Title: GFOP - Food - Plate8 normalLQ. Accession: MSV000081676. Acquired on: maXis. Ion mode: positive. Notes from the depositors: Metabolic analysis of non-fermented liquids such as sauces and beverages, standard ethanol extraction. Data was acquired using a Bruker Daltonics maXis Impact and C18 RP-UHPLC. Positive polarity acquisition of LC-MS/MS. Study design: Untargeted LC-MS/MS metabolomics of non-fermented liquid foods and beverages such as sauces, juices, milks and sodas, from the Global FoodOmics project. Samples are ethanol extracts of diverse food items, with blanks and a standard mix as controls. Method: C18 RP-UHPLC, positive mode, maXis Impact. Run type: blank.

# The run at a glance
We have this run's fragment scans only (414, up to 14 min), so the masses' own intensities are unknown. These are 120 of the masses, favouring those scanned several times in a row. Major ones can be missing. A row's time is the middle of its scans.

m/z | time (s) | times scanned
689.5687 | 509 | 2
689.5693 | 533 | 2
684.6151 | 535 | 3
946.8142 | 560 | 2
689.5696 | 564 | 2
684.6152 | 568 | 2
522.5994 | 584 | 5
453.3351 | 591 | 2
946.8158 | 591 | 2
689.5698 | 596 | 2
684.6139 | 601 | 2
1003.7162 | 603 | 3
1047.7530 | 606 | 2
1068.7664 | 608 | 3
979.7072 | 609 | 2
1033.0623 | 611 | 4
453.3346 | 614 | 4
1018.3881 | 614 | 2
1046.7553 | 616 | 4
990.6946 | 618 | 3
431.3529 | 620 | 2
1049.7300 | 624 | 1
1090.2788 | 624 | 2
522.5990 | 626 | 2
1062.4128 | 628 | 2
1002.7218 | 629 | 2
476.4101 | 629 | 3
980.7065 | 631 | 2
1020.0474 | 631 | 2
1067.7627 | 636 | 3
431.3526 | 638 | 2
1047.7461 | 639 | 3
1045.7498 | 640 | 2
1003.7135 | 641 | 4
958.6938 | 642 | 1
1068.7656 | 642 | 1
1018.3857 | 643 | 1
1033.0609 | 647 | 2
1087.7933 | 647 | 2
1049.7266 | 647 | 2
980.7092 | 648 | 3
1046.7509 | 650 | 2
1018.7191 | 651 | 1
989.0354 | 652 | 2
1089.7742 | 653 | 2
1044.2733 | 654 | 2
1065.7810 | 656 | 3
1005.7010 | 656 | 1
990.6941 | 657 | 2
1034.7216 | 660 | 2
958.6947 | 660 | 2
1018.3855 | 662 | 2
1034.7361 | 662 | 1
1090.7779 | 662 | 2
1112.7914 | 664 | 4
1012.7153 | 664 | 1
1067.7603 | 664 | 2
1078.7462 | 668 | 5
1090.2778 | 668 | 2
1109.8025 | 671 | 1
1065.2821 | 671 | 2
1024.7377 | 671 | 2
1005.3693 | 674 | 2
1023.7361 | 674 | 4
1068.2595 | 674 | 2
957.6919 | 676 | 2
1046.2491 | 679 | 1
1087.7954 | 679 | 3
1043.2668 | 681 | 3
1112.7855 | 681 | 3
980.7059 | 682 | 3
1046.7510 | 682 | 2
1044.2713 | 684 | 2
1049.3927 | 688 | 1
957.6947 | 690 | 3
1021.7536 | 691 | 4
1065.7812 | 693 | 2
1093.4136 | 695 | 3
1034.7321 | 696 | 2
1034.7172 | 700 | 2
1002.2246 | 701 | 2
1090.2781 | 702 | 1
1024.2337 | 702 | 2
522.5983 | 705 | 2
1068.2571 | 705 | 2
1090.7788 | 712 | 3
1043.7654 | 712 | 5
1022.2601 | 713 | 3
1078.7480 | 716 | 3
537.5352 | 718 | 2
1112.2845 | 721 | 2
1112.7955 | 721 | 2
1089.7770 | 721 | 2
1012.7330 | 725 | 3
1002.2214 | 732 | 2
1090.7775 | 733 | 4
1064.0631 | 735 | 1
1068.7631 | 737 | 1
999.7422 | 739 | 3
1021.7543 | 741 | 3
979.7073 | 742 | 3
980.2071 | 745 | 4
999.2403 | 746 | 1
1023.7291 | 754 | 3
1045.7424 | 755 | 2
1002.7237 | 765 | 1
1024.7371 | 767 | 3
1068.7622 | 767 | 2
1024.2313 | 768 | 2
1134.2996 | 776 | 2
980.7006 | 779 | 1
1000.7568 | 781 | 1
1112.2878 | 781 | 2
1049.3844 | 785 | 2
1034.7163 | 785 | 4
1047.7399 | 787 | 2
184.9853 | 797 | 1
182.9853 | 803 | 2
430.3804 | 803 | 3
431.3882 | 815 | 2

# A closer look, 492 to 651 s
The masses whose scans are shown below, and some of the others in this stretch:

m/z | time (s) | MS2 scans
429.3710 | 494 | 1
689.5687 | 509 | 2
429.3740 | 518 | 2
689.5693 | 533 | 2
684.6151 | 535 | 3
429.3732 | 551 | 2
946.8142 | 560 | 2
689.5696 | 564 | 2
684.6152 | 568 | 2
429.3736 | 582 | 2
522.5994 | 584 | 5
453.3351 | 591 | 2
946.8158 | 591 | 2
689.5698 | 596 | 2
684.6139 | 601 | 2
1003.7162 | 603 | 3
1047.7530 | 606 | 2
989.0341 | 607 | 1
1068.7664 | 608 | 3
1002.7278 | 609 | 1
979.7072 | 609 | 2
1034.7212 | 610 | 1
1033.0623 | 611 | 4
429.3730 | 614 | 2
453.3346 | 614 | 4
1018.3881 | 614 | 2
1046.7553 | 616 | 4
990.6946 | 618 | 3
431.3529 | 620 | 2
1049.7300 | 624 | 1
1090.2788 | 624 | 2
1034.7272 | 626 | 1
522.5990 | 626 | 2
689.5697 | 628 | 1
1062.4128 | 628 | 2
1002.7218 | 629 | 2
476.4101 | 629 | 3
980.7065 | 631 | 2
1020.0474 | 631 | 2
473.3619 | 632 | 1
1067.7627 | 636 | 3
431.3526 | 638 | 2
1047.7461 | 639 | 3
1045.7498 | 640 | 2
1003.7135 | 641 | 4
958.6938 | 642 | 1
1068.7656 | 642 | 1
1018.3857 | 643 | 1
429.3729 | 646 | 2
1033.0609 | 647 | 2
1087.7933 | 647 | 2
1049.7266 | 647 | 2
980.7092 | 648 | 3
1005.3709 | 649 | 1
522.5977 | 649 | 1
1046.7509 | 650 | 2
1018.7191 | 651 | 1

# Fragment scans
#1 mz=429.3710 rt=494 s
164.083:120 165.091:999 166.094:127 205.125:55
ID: Ion formula probably C29H49O2+. Confidence 0.80.
Annotated peaks: 164.083: C10H12O2+•; 165.091: C10H13O2+

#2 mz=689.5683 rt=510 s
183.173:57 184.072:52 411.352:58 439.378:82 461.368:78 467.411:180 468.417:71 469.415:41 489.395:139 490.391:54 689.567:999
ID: Ion formula probably C41H78NaO6+. This ion alone may not settle the call.

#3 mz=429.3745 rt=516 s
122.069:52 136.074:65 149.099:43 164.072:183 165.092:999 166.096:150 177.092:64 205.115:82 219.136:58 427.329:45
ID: The ion is C29H49O2+. This scan alone may not settle the call.

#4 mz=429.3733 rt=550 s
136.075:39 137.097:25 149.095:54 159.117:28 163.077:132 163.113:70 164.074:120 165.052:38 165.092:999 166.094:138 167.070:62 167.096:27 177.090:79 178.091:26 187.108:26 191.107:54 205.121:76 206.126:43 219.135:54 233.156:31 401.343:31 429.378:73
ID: The ion is C29H49O2+. This scan alone may not settle the call. Confidence 0.96.
Annotated peaks: 163.113: C11H15O+; 165.092: C10H13O2+; 177.090: C11H13O2+; 191.107: C12H15O2+

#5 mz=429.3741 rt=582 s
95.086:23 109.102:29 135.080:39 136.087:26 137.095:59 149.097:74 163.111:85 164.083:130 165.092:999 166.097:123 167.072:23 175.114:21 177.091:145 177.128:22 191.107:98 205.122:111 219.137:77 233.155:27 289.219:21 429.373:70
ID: Ion C29H49O2+, likely [M+H]+ of C29H48O2; structure open. Confidence 0.74. Class: Prenol lipids.
Annotated peaks: 149.097: C10H13O+; 163.111: C11H15O+; 164.083: C10H12O2+•; 165.092: C10H13O2+; 177.091: C11H13O2+; 191.107: C12H15O2+; 205.122: C13H17O2+; 219.137: C14H19O2+; 429.373: C29H49O2+ precursor

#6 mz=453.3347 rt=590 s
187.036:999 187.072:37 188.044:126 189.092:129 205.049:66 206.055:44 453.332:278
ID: Ion formula probably C28H46NaO3+. Confidence 0.58.
Annotated peaks: 187.036: C9H8NaO3+; 188.044: C9H9NaO3+•; 189.092: C12H13O2+; 453.332: C28H46NaO3+ precursor
Structure candidates for C28H46O3 [M+Na]+, most likely first: Cc1c(O)cc2c(c1C=O)OC(C)(CCCC(C)CCCC(C)CCCC(C)C)CC2 (0.11); Cc1cc(O)c(C=O)c2c1OC(C)(CCCC(C)CCCC(C)CCCC(C)C)CC2 (0.10); CC(=O)c1c(O)ccc2c1OC(C)(CCCC(C)CCCC(C)CCCC(C)C)CC2 (0.06); CC(=O)c1cc2c(cc1O)OC(C)(CCCC(C)CCCC(C)CCCC(C)C)CC2 (0.04); other (0.69)

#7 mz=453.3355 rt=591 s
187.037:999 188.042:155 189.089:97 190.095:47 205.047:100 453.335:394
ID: Ion formula probably C28H46NaO3+. Confidence 0.58.
Annotated peaks: 187.037: C9H8NaO3+; 189.089: C10H14NaO2+; 453.335: C28H46NaO3+ precursor
Structure candidates for C28H46O3 [M+Na]+, most likely first: Cc1c(O)cc2c(c1C=O)OC(C)(CCCC(C)CCCC(C)CCCC(C)C)CC2 (0.11); Cc1cc(O)c(C=O)c2c1OC(C)(CCCC(C)CCCC(C)CCCC(C)C)CC2 (0.10); CC(=O)c1c(O)ccc2c1OC(C)(CCCC(C)CCCC(C)CCCC(C)C)CC2 (0.06); CC(=O)c1cc2c(cc1O)OC(C)(CCCC(C)CCCC(C)CCCC(C)C)CC2 (0.04); other (0.69)

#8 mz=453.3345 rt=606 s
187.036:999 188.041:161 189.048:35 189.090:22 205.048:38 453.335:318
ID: Ion formula probably C28H46NaO3+. Confidence 0.58.
Annotated peaks: 187.036: C9H8NaO3+; 453.335: C28H46NaO3+ precursor
Structure candidates for C28H46O3 [M+Na]+, most likely first: Cc1c(O)cc2c(c1C=O)OC(C)(CCCC(C)CCCC(C)CCCC(C)C)CC2 (0.11); Cc1cc(O)c(C=O)c2c1OC(C)(CCCC(C)CCCC(C)CCCC(C)C)CC2 (0.10); CC(=O)c1c(O)ccc2c1OC(C)(CCCC(C)CCCC(C)CCCC(C)C)CC2 (0.06); CC(=O)c1cc2c(cc1O)OC(C)(CCCC(C)CCCC(C)CCCC(C)C)CC2 (0.04); other (0.69)

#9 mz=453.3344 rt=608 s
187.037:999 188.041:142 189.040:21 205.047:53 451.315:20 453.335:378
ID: Ion formula probably C28H46NaO3+. Confidence 0.58.
Annotated peaks: 187.037: C9H8NaO3+; 453.335: C28H46NaO3+ precursor
Structure candidates for C28H46O3 [M+Na]+, most likely first: Cc1c(O)cc2c(c1C=O)OC(C)(CCCC(C)CCCC(C)CCCC(C)C)CC2 (0.11); Cc1cc(O)c(C=O)c2c1OC(C)(CCCC(C)CCCC(C)CCCC(C)C)CC2 (0.10); CC(=O)c1c(O)ccc2c1OC(C)(CCCC(C)CCCC(C)CCCC(C)C)CC2 (0.06); CC(=O)c1cc2c(cc1O)OC(C)(CCCC(C)CCCC(C)CCCC(C)C)CC2 (0.04); other (0.69)

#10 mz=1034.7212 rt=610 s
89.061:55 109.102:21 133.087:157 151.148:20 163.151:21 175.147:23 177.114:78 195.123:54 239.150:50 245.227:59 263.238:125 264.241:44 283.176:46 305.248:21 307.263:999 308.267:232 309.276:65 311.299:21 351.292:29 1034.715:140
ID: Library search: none. No formula scored well. By mass alone: 89.061 C4H9O2+.

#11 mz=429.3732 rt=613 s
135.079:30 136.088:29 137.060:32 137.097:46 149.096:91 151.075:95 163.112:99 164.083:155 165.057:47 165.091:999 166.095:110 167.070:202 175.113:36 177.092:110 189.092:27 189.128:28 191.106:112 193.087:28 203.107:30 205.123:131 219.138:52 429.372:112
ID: Ion formula probably C29H49O2+. Confidence 0.58.
Annotated peaks: 137.097: C9H13O+; 149.096: C10H13O+; 151.075: C9H11O2+; 163.112: C11H15O+; 164.083: C10H12O2+•; 165.091: C10H13O2+; 177.092: C11H13O2+; 191.106: C12H15O2+; 205.123: C13H17O2+; 219.138: C14H19O2+; 429.372: C29H49O2+ precursor

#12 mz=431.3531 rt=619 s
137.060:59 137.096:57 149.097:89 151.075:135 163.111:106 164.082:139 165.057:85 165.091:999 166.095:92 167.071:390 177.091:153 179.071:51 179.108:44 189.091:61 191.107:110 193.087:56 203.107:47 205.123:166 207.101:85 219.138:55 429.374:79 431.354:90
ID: Ion formula probably C28H47O3+. This scan alone may not settle the call. Confidence 0.68.
Annotated peaks: 137.060: C8H9O2+; 137.096: C9H13O+; 149.097: C10H13O+; 151.075: C9H11O2+; 163.111: C11H15O+; 165.091: C10H13O2+; 167.071: C9H11O3+; 177.091: C11H13O2+; 179.071: C10H11O3+; 189.091: C12H13O2+; 191.107: C12H15O2+; 193.087: C11H13O3+; 203.107: C13H15O2+; 205.123: C13H17O2+; 207.101: C12H15O3+; 219.138: C14H19O2+; 431.354: C28H47O3+ precursor
Structure candidates for C28H46O3 [M+H]+, most likely first: CC1=C(C)C2=C(CCC(C)(CCCC(C)CCCC(C)CCCC(C)C)O2)C(=O)C1=O (0.07); CC(=CCC1=C(O)C(C)=C(C)C(=O)C1=O)CCCC(C)CCCC(C)CCCC(C)C (0.04); Cc1c(O)cc2c(c1C)OC(C)(CCCC(C)CCCC(C)CCCC(C)C)CC2=O (0.03); other (0.86)

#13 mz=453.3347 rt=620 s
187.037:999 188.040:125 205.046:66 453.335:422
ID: Ion formula probably C28H46NaO3+. Confidence 0.58.
Annotated peaks: 187.037: C9H8NaO3+; 453.335: C28H46NaO3+ precursor
Structure candidates for C28H46O3 [M+Na]+, most likely first: Cc1c(O)cc2c(c1C=O)OC(C)(CCCC(C)CCCC(C)CCCC(C)C)CC2 (0.11); Cc1cc(O)c(C=O)c2c1OC(C)(CCCC(C)CCCC(C)CCCC(C)C)CC2 (0.10); CC(=O)c1c(O)ccc2c1OC(C)(CCCC(C)CCCC(C)CCCC(C)C)CC2 (0.06); CC(=O)c1cc2c(cc1O)OC(C)(CCCC(C)CCCC(C)CCCC(C)C)CC2 (0.04); other (0.69)

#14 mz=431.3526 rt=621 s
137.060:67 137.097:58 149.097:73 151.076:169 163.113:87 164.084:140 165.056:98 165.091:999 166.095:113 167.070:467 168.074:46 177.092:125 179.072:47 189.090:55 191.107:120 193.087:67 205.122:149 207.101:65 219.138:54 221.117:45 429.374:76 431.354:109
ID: Ion formula probably C28H47O3+. This scan alone may not settle the call. Confidence 0.70.
Annotated peaks: 137.060: C8H9O2+; 137.097: C9H13O+; 149.097: C10H13O+; 151.076: C9H11O2+; 164.084: C10H12O2+•; 165.091: C10H13O2+; 167.070: C9H11O3+; 177.092: C11H13O2+; 189.090: C12H13O2+; 191.107: C12H15O2+; 193.087: C11H13O3+; 205.122: C13H17O2+; 207.101: C12H15O3+; 219.138: C14H19O2+; 221.117: C13H17O3+; 431.354: C28H47O3+ precursor
Structure candidates for C28H46O3 [M+H]+, most likely first: CC1=C(C)C2=C(CCC(C)(CCCC(C)CCCC(C)CCCC(C)C)O2)C(=O)C1=O (0.07); CC(=CCC1=C(O)C(C)=C(C)C(=O)C1=O)CCCC(C)CCCC(C)CCCC(C)C (0.04); Cc1c(O)cc2c(c1C)OC(C)(CCCC(C)CCCC(C)CCCC(C)C)CC2=O (0.03); other (0.86)

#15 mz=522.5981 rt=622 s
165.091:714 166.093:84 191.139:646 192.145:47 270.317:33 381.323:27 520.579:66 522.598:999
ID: The ion is C36H76N+. This scan alone may not settle the call. Some main peaks are unassigned, so the spectrum may be mixed.

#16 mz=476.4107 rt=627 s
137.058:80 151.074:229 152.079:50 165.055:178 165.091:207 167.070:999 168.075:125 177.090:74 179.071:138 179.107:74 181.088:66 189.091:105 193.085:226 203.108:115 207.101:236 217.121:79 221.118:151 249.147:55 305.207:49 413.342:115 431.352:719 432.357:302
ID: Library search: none. Ranked ion formulas (unconfirmed): C30H54NO3+, score 0.78. Top candidate: [M+H]+ of C30H53NO3. Under C30H54NO3+: assigned ions: 431.352 C28H47O3+, 413.342 C28H45O2+, 249.147 C15H21O3+, 221.118 C13H17O3+, 207.101 C12H15O3+, 193.085 C11H13O3+, 189.091 C12H13O2+, 179.107 C11H15O2+, 179.071 C10H11O3+, 177.090 C11H13O2+, 167.070 C9H11O3+, 165.091 C10H13O2+, 165.055 C9H9O3+. Neutral losses: C2H7N to 431.352.

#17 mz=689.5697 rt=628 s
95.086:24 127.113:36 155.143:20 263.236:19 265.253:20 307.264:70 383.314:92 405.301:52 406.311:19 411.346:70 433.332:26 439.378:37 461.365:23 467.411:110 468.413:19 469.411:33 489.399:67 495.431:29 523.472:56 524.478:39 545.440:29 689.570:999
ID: Ion C41H78NaO6+, likely [M+Na]+ of C41H78O6; structure open. Confidence 0.76. Class: Glycerolipids.
Annotated peaks: 95.086: C7H11+; 127.113: C8H15O+; 155.143: C10H19O+; 265.253: C18H33O+; 467.411: C29H55O4+; 689.570: C41H78NaO6+ precursor

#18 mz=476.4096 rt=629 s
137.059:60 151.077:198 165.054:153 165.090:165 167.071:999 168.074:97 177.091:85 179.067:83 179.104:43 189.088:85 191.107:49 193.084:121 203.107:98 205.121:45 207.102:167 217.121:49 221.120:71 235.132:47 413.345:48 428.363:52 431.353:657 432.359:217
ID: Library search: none. Ranked ion formulas (unconfirmed): C30H54NO3+, score 0.75. Top candidate: [M+H]+ of C30H53NO3. Under C30H54NO3+: assigned ions: 431.353 C28H47O3+, 235.132 C14H19O3+, 207.102 C12H15O3+, 203.107 C13H15O2+, 191.107 C12H15O2+, 177.091 C11H13O2+, 167.071 C9H11O3+, 165.090 C10H13O2+, 165.054 C9H9O3+, 137.059 C8H9O2+. Neutral losses: C2H7N to 431.353.

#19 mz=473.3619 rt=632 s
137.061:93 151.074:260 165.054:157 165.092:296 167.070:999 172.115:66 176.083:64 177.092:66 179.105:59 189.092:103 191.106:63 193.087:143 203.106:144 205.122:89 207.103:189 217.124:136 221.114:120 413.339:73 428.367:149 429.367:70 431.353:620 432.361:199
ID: Ion formula probably C30H49O4+. Confidence 0.81.
Annotated peaks: 151.074: C9H11O2+; 165.054: C9H9O3+; 165.092: C10H13O2+; 167.070: C9H11O3+; 177.092: C11H13O2+; 189.092: C12H13O2+; 191.106: C12H15O2+; 203.106: C13H15O2+; 205.122: C13H17O2+; 207.103: C12H15O3+; 217.124: C14H17O2+; 413.339: C28H45O2+; 428.367: C29H48O2+•; 431.353: C28H47O3+; 432.361: C28H48O3+•

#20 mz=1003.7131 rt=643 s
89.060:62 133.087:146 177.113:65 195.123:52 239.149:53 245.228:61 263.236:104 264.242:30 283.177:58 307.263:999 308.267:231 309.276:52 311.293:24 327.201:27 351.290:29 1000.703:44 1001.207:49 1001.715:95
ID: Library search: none. No formula scored well. By mass alone: 89.060 C4H9O2+.

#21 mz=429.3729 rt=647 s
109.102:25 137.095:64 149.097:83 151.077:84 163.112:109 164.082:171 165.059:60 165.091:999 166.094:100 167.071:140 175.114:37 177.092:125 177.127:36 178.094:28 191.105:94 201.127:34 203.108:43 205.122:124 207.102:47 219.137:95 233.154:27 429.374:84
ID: Ion C29H49O2+, likely [M+H]+ of C29H48O2; structure open. Confidence 0.72. Class: Prenol lipids.
Annotated peaks: 137.095: C9H13O+; 149.097: C10H13O+; 163.112: C11H15O+; 165.091: C10H13O2+; 203.108: C13H15O2+; 205.122: C13H17O2+; 219.137: C14H19O2+; 429.374: C29H49O2+ precursor

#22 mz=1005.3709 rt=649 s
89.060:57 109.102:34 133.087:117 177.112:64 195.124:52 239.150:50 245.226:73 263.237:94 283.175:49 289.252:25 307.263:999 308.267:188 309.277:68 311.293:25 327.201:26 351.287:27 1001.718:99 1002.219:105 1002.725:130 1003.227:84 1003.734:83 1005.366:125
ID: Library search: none. No formula scored well. By mass alone: 89.060 C4H9O2+.

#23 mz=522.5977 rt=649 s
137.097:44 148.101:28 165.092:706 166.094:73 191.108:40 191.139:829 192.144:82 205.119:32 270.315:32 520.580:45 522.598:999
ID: The ion is C36H76N+. This scan alone may not settle the call. Some main peaks are unassigned, so the spectrum may be mixed.

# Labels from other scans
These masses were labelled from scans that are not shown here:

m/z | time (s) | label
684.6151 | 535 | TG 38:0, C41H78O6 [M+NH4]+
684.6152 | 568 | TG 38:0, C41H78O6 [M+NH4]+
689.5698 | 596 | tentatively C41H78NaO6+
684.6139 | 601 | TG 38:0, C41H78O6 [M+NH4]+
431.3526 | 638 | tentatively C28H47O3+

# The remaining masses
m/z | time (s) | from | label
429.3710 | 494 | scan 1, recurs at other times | tentatively C29H49O2+ (perhaps background, or a peak's tail)
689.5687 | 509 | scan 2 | tentatively C41H78NaO6+
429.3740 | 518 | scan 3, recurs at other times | probably C29H49O2+ (perhaps background, or a peak's tail)
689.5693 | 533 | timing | probably [M+Na]+ of the molecule that gives 684.6151 (TG 38:0)
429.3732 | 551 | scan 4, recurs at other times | probably C29H49O2+ (perhaps background, or a peak's tail)
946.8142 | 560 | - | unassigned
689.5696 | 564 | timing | probably [M+Na]+ of the molecule that gives 684.6152 (TG 38:0)
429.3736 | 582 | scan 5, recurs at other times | probably C29H48O2 [M+H]+ (perhaps background, or a peak's tail)
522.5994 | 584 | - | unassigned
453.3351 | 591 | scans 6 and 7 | tentatively C28H46NaO3+
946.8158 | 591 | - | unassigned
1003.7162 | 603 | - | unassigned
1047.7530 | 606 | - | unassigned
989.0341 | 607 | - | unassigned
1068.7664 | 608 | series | probably an ethoxylated polymer, in a series with steps of C2H4O
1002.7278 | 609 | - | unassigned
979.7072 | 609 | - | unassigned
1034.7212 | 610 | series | probably an ethoxylated polymer, in a series with steps of C2H4O
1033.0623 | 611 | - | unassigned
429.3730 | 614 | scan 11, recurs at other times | tentatively C29H49O2+ (perhaps background, or a peak's tail)
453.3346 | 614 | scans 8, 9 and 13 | tentatively C28H46NaO3+
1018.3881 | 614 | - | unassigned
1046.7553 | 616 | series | probably an ethoxylated polymer, in a series with steps of C2H4O
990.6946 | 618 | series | probably an ethoxylated polymer, in a series with steps of C2H4O
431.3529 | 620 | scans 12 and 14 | tentatively C28H47O3+
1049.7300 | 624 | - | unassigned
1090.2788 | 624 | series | probably an ethoxylated polymer, in a series with steps of C2H4O
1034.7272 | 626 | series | probably an ethoxylated polymer, in a series with steps of C2H4O
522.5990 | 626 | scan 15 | probably C36H76N+ (the spectrum may be mixed)
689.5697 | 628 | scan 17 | probably C41H78O6 [M+Na]+
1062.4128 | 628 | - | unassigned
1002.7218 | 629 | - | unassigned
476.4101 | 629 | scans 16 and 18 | unassigned
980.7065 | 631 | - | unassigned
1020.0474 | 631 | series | probably an ethoxylated polymer, in a series with steps of C2H4O
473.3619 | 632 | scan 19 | tentatively C30H49O4+
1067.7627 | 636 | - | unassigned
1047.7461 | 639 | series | probably an ethoxylated polymer, in a series with steps of C2H4O
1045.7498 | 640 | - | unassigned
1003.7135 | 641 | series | probably an ethoxylated polymer, in a series with steps of C2H4O
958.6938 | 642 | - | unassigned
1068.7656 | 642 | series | probably an ethoxylated polymer, in a series with steps of C2H4O
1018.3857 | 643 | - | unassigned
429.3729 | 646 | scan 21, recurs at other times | probably C29H48O2 [M+H]+ (perhaps background, or a peak's tail)
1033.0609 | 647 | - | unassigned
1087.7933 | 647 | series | probably an ethoxylated polymer, in a series with steps of C2H4O
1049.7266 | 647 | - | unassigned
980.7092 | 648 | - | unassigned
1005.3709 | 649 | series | probably an ethoxylated polymer, in a series with steps of C2H4O
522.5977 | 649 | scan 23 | probably C36H76N+ (the spectrum may be mixed)
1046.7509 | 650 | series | probably an ethoxylated polymer, in a series with steps of C2H4O
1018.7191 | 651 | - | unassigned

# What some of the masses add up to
- At 535 s, 2 masses probably come from one molecule, TG 38:0 (C41H78O6): 684.6151 [M+NH4]+ and 689.5693 [M+Na]+.
- At 568 s, 2 masses probably come from one molecule, TG 38:0 (C41H78O6): 684.6152 [M+NH4]+ and 689.5696 [M+Na]+.